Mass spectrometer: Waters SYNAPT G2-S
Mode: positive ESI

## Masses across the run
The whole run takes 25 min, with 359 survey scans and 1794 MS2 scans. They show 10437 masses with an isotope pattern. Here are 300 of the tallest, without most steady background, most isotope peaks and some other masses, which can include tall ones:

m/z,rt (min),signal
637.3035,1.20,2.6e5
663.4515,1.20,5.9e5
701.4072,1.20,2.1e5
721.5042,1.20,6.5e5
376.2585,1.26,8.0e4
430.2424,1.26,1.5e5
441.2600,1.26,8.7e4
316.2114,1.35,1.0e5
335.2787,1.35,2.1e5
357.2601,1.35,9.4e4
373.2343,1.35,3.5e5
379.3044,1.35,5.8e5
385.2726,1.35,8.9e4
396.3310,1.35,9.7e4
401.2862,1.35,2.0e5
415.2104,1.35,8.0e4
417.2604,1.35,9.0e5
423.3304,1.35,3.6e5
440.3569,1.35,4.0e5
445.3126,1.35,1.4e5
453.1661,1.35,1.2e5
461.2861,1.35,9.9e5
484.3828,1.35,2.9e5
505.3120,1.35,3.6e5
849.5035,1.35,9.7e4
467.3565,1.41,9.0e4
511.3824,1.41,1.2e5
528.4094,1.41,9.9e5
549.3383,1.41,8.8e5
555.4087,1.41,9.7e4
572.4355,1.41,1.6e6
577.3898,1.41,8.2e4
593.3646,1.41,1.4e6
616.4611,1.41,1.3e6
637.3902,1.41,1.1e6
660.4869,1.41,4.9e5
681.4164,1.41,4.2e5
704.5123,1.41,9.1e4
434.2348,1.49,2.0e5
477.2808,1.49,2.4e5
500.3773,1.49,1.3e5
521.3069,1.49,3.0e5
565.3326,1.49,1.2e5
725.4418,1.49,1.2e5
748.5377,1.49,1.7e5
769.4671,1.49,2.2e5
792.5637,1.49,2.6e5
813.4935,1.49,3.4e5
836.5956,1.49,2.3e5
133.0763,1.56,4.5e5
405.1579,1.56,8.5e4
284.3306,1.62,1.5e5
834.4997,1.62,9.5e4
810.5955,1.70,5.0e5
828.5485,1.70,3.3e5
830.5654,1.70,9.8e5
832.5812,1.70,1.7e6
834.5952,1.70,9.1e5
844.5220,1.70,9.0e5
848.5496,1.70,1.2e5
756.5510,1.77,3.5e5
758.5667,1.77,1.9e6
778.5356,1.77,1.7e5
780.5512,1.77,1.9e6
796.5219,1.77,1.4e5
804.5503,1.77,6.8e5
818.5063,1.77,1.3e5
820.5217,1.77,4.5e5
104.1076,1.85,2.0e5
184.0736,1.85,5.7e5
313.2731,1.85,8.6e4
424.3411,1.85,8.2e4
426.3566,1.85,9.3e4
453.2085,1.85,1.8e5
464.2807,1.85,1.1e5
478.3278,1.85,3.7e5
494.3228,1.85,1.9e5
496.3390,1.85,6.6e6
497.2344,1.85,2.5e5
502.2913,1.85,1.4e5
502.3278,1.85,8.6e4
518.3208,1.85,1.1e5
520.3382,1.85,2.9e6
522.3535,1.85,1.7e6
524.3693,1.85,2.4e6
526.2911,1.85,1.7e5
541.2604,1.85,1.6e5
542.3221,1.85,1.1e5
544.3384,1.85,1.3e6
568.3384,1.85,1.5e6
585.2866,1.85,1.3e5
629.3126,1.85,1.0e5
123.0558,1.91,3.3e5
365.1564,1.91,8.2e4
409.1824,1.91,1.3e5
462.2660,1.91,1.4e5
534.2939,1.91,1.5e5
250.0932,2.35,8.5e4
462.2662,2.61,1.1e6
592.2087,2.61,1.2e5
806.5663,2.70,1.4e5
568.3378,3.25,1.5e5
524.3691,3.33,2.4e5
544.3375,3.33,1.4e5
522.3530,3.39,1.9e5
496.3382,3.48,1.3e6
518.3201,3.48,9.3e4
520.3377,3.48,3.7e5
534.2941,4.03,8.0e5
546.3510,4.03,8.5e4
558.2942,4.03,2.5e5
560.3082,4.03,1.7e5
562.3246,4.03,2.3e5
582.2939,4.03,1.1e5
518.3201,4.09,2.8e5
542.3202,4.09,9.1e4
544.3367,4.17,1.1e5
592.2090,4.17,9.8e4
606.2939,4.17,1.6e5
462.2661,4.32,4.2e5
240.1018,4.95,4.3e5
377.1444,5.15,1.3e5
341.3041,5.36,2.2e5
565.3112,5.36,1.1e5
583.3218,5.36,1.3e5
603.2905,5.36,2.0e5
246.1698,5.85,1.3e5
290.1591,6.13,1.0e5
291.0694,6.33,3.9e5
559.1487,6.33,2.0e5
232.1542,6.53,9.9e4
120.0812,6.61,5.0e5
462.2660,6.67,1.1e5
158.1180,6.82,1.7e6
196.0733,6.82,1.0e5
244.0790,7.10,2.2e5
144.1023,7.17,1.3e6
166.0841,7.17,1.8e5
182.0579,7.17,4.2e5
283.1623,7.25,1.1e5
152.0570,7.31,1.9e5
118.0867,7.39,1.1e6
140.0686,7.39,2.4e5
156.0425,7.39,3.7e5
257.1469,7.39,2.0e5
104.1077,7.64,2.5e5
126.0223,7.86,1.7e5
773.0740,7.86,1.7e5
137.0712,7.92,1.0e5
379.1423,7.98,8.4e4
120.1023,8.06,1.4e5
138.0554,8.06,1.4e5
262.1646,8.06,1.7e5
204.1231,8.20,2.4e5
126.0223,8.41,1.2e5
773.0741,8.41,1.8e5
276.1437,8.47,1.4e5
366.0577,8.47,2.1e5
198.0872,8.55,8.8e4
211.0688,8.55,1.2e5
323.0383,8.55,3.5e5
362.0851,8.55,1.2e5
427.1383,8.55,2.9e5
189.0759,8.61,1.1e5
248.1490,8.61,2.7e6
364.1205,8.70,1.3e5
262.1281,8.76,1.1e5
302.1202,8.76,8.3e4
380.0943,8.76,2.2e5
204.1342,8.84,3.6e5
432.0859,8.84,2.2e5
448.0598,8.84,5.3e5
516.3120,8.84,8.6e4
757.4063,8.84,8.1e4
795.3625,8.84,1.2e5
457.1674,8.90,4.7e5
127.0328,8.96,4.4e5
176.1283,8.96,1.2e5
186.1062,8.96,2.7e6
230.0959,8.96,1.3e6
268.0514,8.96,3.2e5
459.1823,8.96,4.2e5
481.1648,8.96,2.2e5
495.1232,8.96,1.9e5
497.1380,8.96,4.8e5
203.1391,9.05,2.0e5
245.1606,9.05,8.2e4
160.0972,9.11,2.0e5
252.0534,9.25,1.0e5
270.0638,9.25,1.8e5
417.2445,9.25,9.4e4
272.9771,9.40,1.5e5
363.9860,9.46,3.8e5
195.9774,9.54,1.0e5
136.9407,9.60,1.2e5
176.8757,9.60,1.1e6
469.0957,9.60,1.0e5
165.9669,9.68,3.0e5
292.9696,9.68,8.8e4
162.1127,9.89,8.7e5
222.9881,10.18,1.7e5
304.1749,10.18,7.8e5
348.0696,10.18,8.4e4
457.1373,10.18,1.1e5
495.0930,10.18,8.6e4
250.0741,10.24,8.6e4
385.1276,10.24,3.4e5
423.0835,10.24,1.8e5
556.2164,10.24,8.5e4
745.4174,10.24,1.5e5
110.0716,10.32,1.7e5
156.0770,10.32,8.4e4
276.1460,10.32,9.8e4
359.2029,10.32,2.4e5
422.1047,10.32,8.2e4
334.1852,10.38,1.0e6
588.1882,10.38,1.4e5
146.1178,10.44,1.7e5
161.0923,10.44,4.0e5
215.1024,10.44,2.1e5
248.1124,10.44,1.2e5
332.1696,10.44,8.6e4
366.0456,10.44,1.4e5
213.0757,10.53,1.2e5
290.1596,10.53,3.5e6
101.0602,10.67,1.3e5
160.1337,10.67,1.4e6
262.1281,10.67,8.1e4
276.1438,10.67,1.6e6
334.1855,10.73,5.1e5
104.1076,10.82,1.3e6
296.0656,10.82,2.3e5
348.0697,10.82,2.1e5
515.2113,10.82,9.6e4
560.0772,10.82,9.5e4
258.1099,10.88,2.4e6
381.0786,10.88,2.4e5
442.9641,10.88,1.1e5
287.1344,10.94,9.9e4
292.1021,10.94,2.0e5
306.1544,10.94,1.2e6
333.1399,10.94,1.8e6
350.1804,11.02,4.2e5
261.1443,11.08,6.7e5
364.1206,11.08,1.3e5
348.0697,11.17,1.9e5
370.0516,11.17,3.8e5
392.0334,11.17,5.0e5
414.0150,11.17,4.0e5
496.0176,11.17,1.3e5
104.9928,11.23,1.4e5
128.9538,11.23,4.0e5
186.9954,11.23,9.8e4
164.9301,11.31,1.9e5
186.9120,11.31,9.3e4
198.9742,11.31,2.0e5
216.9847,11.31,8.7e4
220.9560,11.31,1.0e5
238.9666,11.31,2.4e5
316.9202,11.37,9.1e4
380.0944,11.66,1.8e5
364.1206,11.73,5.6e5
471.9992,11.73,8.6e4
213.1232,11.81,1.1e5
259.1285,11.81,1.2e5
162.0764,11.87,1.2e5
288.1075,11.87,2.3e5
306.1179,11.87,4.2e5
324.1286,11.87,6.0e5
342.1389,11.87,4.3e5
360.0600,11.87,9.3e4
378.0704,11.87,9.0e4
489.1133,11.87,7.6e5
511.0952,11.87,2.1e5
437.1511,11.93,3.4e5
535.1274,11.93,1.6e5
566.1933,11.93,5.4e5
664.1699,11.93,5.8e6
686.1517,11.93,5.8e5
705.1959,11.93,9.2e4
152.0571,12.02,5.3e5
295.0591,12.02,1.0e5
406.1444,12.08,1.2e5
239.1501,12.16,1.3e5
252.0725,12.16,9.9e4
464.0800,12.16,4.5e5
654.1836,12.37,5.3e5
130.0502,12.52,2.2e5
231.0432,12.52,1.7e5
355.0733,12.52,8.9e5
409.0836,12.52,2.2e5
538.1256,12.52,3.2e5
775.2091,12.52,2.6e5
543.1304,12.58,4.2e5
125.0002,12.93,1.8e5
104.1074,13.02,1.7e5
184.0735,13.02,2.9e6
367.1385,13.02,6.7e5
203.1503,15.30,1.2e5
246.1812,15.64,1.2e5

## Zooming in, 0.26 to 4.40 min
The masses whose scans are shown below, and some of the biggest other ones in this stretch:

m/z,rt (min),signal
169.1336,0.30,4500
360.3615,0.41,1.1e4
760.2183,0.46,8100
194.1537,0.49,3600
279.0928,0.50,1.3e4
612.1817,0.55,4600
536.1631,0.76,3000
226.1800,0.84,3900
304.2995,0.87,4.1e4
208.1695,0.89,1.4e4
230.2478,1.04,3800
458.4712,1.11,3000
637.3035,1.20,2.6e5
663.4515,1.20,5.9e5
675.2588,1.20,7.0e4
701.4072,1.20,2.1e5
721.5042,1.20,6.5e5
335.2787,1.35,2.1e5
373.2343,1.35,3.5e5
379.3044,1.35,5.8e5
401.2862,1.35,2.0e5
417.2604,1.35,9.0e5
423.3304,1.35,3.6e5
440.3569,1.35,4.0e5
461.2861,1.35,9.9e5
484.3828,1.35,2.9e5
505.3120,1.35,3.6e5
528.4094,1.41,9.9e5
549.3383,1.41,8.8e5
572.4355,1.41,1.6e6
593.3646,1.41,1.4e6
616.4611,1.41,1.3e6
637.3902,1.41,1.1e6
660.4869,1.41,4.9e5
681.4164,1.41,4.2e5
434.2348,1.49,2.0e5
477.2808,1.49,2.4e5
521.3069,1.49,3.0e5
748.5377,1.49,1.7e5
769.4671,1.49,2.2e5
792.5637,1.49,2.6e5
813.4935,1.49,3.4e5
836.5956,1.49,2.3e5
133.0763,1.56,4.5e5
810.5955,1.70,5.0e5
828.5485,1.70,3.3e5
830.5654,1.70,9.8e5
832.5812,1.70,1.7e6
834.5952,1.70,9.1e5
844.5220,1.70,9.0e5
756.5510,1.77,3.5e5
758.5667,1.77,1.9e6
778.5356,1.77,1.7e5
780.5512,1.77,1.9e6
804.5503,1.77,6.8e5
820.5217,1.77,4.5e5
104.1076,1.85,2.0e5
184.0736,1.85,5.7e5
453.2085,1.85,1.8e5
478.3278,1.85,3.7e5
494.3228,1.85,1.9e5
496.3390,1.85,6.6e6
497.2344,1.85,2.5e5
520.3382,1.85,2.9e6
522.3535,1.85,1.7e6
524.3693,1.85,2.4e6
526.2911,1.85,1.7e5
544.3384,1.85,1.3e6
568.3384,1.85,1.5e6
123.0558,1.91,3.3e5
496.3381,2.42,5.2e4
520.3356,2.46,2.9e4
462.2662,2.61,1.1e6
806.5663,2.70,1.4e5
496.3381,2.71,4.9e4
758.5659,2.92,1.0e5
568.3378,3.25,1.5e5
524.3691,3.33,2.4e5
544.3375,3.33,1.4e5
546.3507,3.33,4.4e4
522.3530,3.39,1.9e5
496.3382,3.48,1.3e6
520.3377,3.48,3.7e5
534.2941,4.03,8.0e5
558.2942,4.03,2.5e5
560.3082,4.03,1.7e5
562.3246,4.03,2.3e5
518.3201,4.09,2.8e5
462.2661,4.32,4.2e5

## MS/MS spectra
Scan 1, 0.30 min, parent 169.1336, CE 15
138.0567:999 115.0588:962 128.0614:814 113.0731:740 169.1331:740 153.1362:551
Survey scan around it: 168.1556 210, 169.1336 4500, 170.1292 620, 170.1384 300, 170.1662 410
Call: Ion formula probably C9H17N2O+. This scan alone may not settle the call. Some main peaks are unassigned, so the spectrum may be mixed.

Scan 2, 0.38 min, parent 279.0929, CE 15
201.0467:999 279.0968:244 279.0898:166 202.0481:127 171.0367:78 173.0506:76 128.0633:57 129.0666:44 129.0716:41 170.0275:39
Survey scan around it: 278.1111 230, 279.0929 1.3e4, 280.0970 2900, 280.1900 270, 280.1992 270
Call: Tentatively Triphenylphosphine oxide, O=P(c1ccccc1)(c1ccccc1)c1ccccc1 (C18H15OP, [M+H]+). Confidence 0.70. Likely class: Benzene and substituted derivatives. This scan alone may not settle the call.
Annotated peaks: 201.0467 C12H10OP+ (C6H6 lost) | 279.0968 precursor
Structure candidates for C18H15OP [M+H]+, most likely first: Triphenylphosphine oxide, O=P(c1ccccc1)(c1ccccc1)c1ccccc1, p=70% | none of these, p=30%

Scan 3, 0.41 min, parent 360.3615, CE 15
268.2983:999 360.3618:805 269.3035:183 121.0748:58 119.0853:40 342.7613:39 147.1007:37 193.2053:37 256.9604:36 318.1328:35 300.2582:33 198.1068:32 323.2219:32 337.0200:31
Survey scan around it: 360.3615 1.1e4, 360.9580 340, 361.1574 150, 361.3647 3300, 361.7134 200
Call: Composition C25H46N+; not identified further.

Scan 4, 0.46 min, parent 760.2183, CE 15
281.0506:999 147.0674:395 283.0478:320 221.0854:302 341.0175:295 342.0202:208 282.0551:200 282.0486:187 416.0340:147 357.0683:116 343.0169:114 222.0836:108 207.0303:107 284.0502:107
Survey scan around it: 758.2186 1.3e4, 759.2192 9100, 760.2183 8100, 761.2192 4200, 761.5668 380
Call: Reads as siloxane background ion. Confidence 0.95.

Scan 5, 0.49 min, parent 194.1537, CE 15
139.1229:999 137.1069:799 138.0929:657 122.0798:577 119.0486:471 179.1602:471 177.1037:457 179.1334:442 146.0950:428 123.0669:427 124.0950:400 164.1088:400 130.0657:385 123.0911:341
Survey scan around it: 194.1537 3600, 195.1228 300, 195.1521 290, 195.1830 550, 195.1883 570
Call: Ion formula probably C12H20NO+. This scan alone may not settle the call. Some main peaks are unassigned, so the spectrum may be mixed.

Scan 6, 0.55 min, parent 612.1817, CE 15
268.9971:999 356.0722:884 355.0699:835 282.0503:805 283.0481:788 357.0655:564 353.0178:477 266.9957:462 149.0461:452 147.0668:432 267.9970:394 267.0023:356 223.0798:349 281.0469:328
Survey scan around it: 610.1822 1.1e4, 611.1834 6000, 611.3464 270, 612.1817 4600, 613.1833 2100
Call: Reads as siloxane background ion. This scan alone may not settle the call. Confidence 0.93.

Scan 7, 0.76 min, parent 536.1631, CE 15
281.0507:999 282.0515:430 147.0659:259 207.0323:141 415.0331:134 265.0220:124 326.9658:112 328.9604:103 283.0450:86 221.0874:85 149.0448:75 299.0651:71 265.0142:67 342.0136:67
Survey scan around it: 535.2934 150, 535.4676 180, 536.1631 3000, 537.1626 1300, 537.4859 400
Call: Reads as siloxane background ion. Confidence 0.95.

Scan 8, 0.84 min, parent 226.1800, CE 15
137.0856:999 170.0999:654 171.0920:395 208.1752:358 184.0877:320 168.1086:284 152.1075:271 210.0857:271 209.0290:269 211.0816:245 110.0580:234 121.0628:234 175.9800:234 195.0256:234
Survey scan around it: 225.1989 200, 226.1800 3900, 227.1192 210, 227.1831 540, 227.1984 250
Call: Ion formula probably C13H24NO2+. Some main peaks are unassigned, so the spectrum may be mixed.

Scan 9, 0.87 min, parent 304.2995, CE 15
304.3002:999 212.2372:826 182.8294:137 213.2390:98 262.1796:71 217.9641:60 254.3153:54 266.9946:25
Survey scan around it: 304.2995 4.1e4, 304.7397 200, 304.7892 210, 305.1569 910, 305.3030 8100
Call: Tentatively Benzododecinium, CCCCCCCCCCCC[N+](C)(C)Cc1ccccc1 or a related isomer (C21H38N, [M]+). Confidence 0.68. Likely class: Benzene and substituted derivatives.
Annotated peaks: 212.2372 C14H30N+ (C7H8 lost) | 304.3002 precursor
Structure candidates for C21H38N [M]+, most likely first: Benzododecinium, CCCCCCCCCCCC[N+](C)(C)Cc1ccccc1, p=35% | none of these, p=65%

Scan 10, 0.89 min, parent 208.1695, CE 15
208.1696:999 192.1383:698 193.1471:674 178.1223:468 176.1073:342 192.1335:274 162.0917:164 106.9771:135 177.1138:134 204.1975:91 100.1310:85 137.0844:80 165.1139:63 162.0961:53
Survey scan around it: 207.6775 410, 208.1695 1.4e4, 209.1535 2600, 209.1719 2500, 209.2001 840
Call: Ion formula probably C13H22NO+. Another ion of the same compound would help confirm this. Confidence 0.66.
Annotated peaks: 137.0844 C8H11NO+• | 178.1223 C11H16NO+ (C2H6 lost) | 192.1383 C12H18NO+ (CH4 lost) | 193.1471 C12H19NO+• | 208.1696 precursor

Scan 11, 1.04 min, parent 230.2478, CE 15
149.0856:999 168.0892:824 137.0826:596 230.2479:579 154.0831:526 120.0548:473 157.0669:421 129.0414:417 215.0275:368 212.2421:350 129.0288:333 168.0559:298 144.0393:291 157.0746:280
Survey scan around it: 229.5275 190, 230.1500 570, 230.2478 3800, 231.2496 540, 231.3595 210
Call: No confident match or formula.

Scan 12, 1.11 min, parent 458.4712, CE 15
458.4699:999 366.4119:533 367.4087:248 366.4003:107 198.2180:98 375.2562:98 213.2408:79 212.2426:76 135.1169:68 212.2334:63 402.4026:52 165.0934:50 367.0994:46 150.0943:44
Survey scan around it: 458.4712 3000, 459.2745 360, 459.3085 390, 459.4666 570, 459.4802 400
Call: Precursor loses C3H9NO2 to 367.4087. Small ions: 135.1169 C10H15+.

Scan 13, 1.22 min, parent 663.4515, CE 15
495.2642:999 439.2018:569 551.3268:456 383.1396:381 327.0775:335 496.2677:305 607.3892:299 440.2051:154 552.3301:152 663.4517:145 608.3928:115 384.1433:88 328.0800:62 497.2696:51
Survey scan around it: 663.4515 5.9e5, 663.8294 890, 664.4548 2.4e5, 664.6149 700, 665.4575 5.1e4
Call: Composition C42H64O4P+; not identified further. This scan alone may not settle the call.

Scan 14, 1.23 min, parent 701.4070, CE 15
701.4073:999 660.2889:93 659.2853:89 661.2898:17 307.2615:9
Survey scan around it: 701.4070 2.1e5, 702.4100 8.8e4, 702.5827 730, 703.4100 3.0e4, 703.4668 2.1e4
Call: Composition C42H63KO4P+; not identified further. Another ion of the same compound would help confirm this.

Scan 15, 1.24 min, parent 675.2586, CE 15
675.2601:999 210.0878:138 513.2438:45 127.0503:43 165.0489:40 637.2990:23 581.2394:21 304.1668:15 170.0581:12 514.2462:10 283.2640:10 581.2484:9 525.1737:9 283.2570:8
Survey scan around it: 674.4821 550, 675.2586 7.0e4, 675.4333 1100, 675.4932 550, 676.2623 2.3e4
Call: Small ions: 127.0503 C5H7N2O2+. Formula candidates: C33H37FN8O5P+, score 0.36.

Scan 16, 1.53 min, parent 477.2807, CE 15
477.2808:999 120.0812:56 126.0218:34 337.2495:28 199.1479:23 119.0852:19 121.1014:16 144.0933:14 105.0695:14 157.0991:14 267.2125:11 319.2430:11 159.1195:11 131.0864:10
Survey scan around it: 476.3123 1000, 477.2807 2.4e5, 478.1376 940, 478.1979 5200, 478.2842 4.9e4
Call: Small ions: 131.0864 C10H11+, 121.1014 C9H13+, 120.0812 C8H10N+, 119.0852 C9H11+, 105.0695 C8H9+. Possible markers: 120.0812 (phenylalanine immonium).

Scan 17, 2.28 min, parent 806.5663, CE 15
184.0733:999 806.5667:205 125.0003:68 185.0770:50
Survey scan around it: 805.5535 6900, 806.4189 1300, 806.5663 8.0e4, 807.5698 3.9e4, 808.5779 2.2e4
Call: Ion C46H81NO8P+, likely [M+H]+ of C46H80NO8P; structure open. Confidence 0.94. Likely class: Glycerophospholipids.
Annotated peaks: 125.0003 C2H6O4P+ | 184.0733 C5H15NO4P+ | 806.5667 precursor

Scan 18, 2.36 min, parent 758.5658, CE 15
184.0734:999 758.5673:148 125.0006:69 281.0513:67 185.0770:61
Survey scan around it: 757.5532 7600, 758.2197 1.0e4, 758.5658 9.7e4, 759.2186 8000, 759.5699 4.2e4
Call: Fragments are those of a phosphatidylcholine. Mass fits PC 34:2, C42H80NO8P, as [M+H]+. Only the total of carbons and double bonds is known.
Annotated peaks: 125.0006 C2H6O4P+ | 184.0734 C5H15NO4P+ | 758.5673 precursor

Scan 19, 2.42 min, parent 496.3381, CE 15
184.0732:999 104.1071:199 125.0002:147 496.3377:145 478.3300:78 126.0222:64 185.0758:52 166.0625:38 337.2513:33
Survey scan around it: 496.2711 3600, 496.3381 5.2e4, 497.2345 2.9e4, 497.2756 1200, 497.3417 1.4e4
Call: Lipid: LPC 16:0 (C24H50NO7P, [M+H]+).
Annotated peaks: 104.1071 C5H14NO+ | 125.0002 C2H6O4P+ | 184.0732 C5H15NO4P+ | 478.3300 C24H49NO6P+ (H2O lost) | 496.3377 precursor

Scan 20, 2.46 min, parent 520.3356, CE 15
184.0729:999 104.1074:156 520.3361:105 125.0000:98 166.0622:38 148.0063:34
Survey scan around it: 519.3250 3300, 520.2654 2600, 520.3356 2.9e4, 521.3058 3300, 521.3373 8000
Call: Level 3: LPC 18:2 | C26H50NO7P | [M+H]+. The chain is known only by its carbons and double bonds.
Annotated peaks: 104.1074 C5H14NO+ | 125.0000 C2H6O4P+ | 184.0729 C5H15NO4P+ | 520.3361 precursor

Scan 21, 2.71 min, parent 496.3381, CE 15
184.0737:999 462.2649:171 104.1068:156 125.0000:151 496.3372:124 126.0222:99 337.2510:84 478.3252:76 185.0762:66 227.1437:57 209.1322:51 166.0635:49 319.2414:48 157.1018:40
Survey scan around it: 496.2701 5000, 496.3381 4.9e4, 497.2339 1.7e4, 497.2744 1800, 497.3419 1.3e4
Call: Fragments are those of a lysophosphatidylcholine. Mass fits LPC 16:0, C24H50NO7P, as [M+H]+. The spectrum gives chain length, not branching or attachment site.
Annotated peaks: 104.1068 C5H14NO+ | 125.0000 C2H6O4P+ | 157.1018 C12H13+ | 166.0635 C5H13NO3P+ | 184.0737 C5H15NO4P+ | 209.1322 C16H17+ | 227.1437 C16H19O+ | 319.2414 C17H36O3P+ (C7H15NO4 lost) | 337.2510 C17H38O4P+ (C7H13NO3 lost) | 496.3372 precursor

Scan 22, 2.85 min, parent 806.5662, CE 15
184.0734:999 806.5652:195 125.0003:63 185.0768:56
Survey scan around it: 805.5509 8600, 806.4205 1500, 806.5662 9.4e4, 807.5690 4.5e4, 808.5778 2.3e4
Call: Ion C46H81NO8P+, likely [M+H]+ of C46H80NO8P; structure open. Confidence 0.94. Likely class: Glycerophospholipids.
Annotated peaks: 125.0003 C2H6O4P+ | 184.0734 C5H15NO4P+ | 806.5652 precursor

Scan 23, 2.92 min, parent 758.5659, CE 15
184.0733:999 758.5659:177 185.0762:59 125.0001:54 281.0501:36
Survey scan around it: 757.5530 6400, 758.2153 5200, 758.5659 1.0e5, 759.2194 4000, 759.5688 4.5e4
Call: [M+H]+ of PC 34:2, C42H80NO8P (rule-based lipid annotation). Sum composition; the individual chains are not resolved.
Annotated peaks: 125.0001 C2H6O4P+ | 184.0733 C5H15NO4P+ | 758.5659 precursor

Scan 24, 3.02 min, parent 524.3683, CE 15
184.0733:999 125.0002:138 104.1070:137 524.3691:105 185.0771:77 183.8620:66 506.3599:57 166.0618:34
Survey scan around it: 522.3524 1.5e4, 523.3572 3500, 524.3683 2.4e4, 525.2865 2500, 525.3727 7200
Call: Fragments are those of a lysophosphatidylcholine. Mass fits LPC 18:0, C26H54NO7P, as [M+H]+. The spectrum gives chain length, not branching or attachment site.
Annotated peaks: 104.1070 C5H14NO+ | 125.0002 C2H6O4P+ | 184.0733 C5H15NO4P+ | 506.3599 C26H53NO6P+ (H2O lost) | 524.3691 precursor

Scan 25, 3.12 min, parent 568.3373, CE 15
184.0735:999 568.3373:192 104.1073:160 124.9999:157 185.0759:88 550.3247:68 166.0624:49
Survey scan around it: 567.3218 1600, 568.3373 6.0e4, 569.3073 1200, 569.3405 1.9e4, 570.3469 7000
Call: LPC 22:6, C30H50NO7P, [M+H]+; lysophosphatidylcholine by its class-specific fragments.
Annotated peaks: 104.1073 C5H14NO+ | 124.9999 C2H6O4P+ | 166.0624 C5H13NO3P+ | 184.0735 C5H15NO4P+ | 568.3373 precursor

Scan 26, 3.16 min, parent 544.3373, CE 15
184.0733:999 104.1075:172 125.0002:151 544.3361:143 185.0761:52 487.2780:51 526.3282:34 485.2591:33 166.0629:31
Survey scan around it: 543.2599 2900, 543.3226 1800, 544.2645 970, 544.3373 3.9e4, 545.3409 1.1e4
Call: Fragments are those of a lysophosphatidylcholine. Mass fits LPC 20:4, C28H50NO7P, as [M+H]+. Double-bond position and branching are not determined.
Annotated peaks: 104.1075 C5H14NO+ | 125.0002 C2H6O4P+ | 184.0733 C5H15NO4P+ | 544.3361 precursor

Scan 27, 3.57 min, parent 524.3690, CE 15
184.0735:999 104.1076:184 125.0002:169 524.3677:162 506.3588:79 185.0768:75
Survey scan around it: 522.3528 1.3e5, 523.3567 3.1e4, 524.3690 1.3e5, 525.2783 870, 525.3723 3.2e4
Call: Fragments are those of a lysophosphatidylcholine. Mass fits LPC 18:0, C26H54NO7P, as [M+H]+.
Annotated peaks: 104.1076 C5H14NO+ | 125.0002 C2H6O4P+ | 184.0735 C5H15NO4P+ | 524.3677 precursor

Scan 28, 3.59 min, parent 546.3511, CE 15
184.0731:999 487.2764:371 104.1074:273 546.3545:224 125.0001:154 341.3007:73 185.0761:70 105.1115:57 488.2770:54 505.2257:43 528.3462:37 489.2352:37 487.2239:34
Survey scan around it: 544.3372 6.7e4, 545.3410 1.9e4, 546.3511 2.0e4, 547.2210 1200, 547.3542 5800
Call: This mass peaks at the same time as that of scan 24, and together they fit one molecule, C26H54NO7P, as [M+H]+ there and [M+Na]+ here. That would make the ion C26H54NNaO7P+.
Annotated peaks: 104.1074 C5H14NO+ | 546.3545 precursor

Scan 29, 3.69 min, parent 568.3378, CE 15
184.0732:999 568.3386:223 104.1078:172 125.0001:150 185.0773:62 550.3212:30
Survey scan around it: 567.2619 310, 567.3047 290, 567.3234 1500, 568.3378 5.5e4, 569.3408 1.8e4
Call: Fragments are those of a lysophosphatidylcholine. Mass fits LPC 22:6, C30H50NO7P, as [M+H]+.
Annotated peaks: 104.1078 C5H14NO+ | 125.0001 C2H6O4P+ | 184.0732 C5H15NO4P+ | 568.3386 precursor

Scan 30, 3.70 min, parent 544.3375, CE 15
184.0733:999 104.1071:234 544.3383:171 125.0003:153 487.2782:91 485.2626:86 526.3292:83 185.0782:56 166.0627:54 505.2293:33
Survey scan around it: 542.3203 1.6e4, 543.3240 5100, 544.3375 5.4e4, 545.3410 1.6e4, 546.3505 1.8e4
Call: Lipid LPC 20:4 (C28H50NO7P, [M+H]+); chains and positions are not fixed. Confidence 0.90.
Annotated peaks: 104.1071 C5H14NO+ | 125.0003 C2H6O4P+ | 166.0627 C5H13NO3P+ | 184.0733 C5H15NO4P+ | 526.3292 C28H49NO6P+ (H2O lost) | 544.3383 precursor

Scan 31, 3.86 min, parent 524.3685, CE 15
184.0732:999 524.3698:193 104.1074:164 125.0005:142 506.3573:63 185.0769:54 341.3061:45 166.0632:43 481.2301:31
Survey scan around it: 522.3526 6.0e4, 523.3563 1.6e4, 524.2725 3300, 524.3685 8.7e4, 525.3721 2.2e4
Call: Fragments are those of a lysophosphatidylcholine. Mass fits LPC 18:0, C26H54NO7P, as [M+H]+. The spectrum gives chain length, not branching or attachment site.
Annotated peaks: 104.1074 C5H14NO+ | 125.0005 C2H6O4P+ | 166.0632 C5H13NO3P+ | 184.0732 C5H15NO4P+ | 341.3061 C21H41O3+ (C5H14NO4P lost) | 524.3698 precursor

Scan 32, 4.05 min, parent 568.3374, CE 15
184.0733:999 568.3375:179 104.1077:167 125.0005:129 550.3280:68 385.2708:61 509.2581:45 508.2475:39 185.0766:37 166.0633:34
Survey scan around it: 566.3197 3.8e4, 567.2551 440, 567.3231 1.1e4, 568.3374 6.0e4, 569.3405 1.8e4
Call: Tentatively the lipid LPC 22:6 (C30H50NO7P, [M+H]+). Confidence 0.65.
Annotated peaks: 104.1077 C5H14NO+ | 125.0005 C2H6O4P+ | 184.0733 C5H15NO4P+ | 385.2708 C18H42O6P+ (C12H9NO lost) | 550.3280 C30H49NO6P+ (H2O lost) | 568.3375 precursor

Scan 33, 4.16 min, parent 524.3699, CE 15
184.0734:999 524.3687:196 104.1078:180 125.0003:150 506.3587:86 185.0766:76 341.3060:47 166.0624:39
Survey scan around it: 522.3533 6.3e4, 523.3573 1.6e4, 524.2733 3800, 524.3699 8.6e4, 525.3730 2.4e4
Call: lysophosphatidylcholine; LPC 18:0; C26H54NO7P; [M+H]+.
Annotated peaks: 104.1078 C5H14NO+ | 125.0003 C2H6O4P+ | 184.0734 C5H15NO4P+ | 341.3060 C21H41O3+ (C5H14NO4P lost) | 524.3687 precursor

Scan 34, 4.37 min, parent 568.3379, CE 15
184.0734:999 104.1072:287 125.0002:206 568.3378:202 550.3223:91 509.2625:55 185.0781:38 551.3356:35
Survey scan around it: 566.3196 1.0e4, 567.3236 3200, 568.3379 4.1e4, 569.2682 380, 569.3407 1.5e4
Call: Lipid: LPC 22:6 (C30H50NO7P, [M+H]+). Double-bond position and branching are not determined.
Annotated peaks: 104.1072 C5H14NO+ | 125.0002 C2H6O4P+ | 184.0734 C5H15NO4P+ | 568.3378 precursor

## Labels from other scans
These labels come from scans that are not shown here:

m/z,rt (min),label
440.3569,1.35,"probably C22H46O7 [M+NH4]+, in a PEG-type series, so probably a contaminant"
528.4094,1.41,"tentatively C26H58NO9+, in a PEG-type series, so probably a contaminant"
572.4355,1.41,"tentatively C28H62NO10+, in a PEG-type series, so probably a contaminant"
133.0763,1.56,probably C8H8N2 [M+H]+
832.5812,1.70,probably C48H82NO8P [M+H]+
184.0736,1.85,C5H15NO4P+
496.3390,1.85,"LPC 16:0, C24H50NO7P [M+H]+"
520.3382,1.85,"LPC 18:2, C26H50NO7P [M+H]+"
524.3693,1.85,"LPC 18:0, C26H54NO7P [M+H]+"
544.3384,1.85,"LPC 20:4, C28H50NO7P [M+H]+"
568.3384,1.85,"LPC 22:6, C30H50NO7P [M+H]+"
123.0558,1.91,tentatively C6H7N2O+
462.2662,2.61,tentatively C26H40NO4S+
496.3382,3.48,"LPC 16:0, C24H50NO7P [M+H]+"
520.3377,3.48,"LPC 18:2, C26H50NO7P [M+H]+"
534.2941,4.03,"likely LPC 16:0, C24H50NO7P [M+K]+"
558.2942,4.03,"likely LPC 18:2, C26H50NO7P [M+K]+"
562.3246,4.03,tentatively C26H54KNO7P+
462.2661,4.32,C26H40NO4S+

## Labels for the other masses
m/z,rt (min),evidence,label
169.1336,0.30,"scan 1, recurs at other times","tentatively C9H17N2O+ (the spectrum may be mixed) (perhaps background, or a peak's tail)"
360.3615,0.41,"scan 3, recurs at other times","probably C25H46N+ (perhaps background, or a peak's tail)"
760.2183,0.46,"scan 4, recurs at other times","probably a siloxane background ion (perhaps background, or a peak's tail)"
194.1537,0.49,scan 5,tentatively C12H20NO+ (the spectrum may be mixed)
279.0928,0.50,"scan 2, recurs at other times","tentatively Triphenylphosphine oxide, C18H15OP [M+H]+, usually a lab contaminant (perhaps background, or a peak's tail)"
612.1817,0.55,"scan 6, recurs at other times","probably a siloxane background ion (perhaps background, or a peak's tail)"
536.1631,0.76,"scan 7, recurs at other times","probably a siloxane background ion (perhaps background, or a peak's tail)"
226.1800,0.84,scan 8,tentatively C13H24NO2+ (the spectrum may be mixed)
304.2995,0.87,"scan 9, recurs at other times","tentatively Benzododecinium or an isomer, C21H38N [M]+, usually a lab contaminant (perhaps background, or a peak's tail)"
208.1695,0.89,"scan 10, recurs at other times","tentatively C13H22NO+ (perhaps background, or a peak's tail)"
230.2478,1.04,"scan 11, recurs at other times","not assigned (perhaps background, or a peak's tail)"
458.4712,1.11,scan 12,not assigned
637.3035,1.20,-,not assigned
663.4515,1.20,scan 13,probably C42H64O4P+
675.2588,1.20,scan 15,not assigned
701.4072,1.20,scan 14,probably C42H63KO4P+
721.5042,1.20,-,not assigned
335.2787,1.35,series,"probably an ethoxylated polymer, one of a series 44.026 Da apart in neutral mass"
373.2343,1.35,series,"probably an ethoxylated polymer, one of a series 44.026 Da apart in neutral mass"
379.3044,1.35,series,"probably an ethoxylated polymer, one of a series 44.026 Da apart in neutral mass"
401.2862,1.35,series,"probably an ethoxylated polymer, one of a series 44.026 Da apart in neutral mass"
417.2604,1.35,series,"probably an ethoxylated polymer, one of a series 44.026 Da apart in neutral mass"
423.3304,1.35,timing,"probably [M+H]+ of the molecule that gives 440.3569 (C22H46O7), in a PEG-type series, so probably a contaminant"
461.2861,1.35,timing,"probably [M+K]+ of the molecule that gives 440.3569 (C22H46O7), in a PEG-type series, so probably a contaminant"
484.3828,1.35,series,"probably an ethoxylated polymer, one of a series 44.026 Da apart in neutral mass"
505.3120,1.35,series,"probably an ethoxylated polymer, one of a series 44.026 Da apart in neutral mass"
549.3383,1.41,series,"probably an ethoxylated polymer, one of a series 44.026 Da apart in neutral mass"
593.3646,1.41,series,"probably an ethoxylated polymer, one of a series 44.026 Da apart in neutral mass"
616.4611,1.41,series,"probably an ethoxylated polymer, one of a series 44.026 Da apart in neutral mass"
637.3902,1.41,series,"probably an ethoxylated polymer, one of a series 44.026 Da apart in neutral mass"
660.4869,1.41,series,"probably an ethoxylated polymer, one of a series 44.026 Da apart in neutral mass"
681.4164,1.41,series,"probably an ethoxylated polymer, one of a series 44.026 Da apart in neutral mass"
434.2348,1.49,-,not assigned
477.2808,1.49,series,"probably an ethoxylated polymer, one of a series 44.026 Da apart in neutral mass"
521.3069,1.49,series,"probably an ethoxylated polymer, one of a series 44.026 Da apart in neutral mass"
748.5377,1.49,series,"probably an ethoxylated polymer, one of a series 44.026 Da apart in neutral mass"
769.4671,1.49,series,"probably an ethoxylated polymer, one of a series 44.026 Da apart in neutral mass"
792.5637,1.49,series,"probably an ethoxylated polymer, one of a series 44.026 Da apart in neutral mass"
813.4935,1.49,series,"probably an ethoxylated polymer, one of a series 44.026 Da apart in neutral mass"
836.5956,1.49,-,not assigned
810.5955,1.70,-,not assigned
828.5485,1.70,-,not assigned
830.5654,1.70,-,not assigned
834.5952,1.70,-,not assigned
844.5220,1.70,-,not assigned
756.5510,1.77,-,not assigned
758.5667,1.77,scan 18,"PC 34:2, C42H80NO8P [M+H]+"
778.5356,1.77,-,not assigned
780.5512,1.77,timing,probably [M+Na]+ of the molecule that gives 758.5667 (PC 34:2)
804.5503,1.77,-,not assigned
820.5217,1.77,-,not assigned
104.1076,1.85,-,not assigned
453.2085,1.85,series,"probably an ethoxylated polymer, one of a series 44.026 Da apart in neutral mass"
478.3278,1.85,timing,probably [M+H-H2O]+ of the molecule that gives 496.3390 (LPC 16:0)
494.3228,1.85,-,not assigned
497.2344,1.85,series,"probably an ethoxylated polymer, one of a series 44.026 Da apart in neutral mass"
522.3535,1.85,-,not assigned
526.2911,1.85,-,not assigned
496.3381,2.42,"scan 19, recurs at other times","LPC 16:0, C24H50NO7P [M+H]+ (perhaps background, or a peak's tail)"
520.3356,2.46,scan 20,"LPC 18:2, C26H50NO7P [M+H]+"
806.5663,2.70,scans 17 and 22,probably C46H80NO8P [M+H]+
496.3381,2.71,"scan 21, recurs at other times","LPC 16:0, C24H50NO7P [M+H]+ (perhaps background, or a peak's tail)"
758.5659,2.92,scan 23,"PC 34:2, C42H80NO8P [M+H]+"
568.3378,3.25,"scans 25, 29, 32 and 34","LPC 22:6, C30H50NO7P [M+H]+"
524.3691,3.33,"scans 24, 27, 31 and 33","LPC 18:0, C26H54NO7P [M+H]+"
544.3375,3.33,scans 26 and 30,"LPC 20:4, C28H50NO7P [M+H]+"
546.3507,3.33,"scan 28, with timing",probably [M+Na]+ of the molecule that gives 524.3691 (LPC 18:0)
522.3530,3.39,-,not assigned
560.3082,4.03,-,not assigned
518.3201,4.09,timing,probably [M+Na]+ of the molecule that gives 534.2941 (likely LPC 16:0)

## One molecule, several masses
- At 1.35 min, 3 masses probably come from one molecule, C22H46O7, in a PEG-type series, so probably a contaminant: 440.3569 [M+NH4]+, 423.3304 [M+H]+ and 461.2861 [M+K]+.
- At 1.77 min, 2 masses probably come from one molecule, PC 34:2 (C42H80NO8P): 758.5667 [M+H]+ and 780.5512 [M+Na]+.
- At 1.85 min, 2 masses probably come from one molecule, LPC 16:0 (C24H50NO7P): 496.3390 [M+H]+ and 478.3278 [M+H-H2O]+.
- At 3.33 min, 2 masses probably come from one molecule, LPC 18:0 (C26H54NO7P): 524.3691 [M+H]+ and 546.3507 [M+Na]+.
- At 4.03 min, 2 masses probably come from one molecule, likely LPC 16:0 (C24H50NO7P): 534.2941 [M+K]+ and 518.3201 [M+Na]+.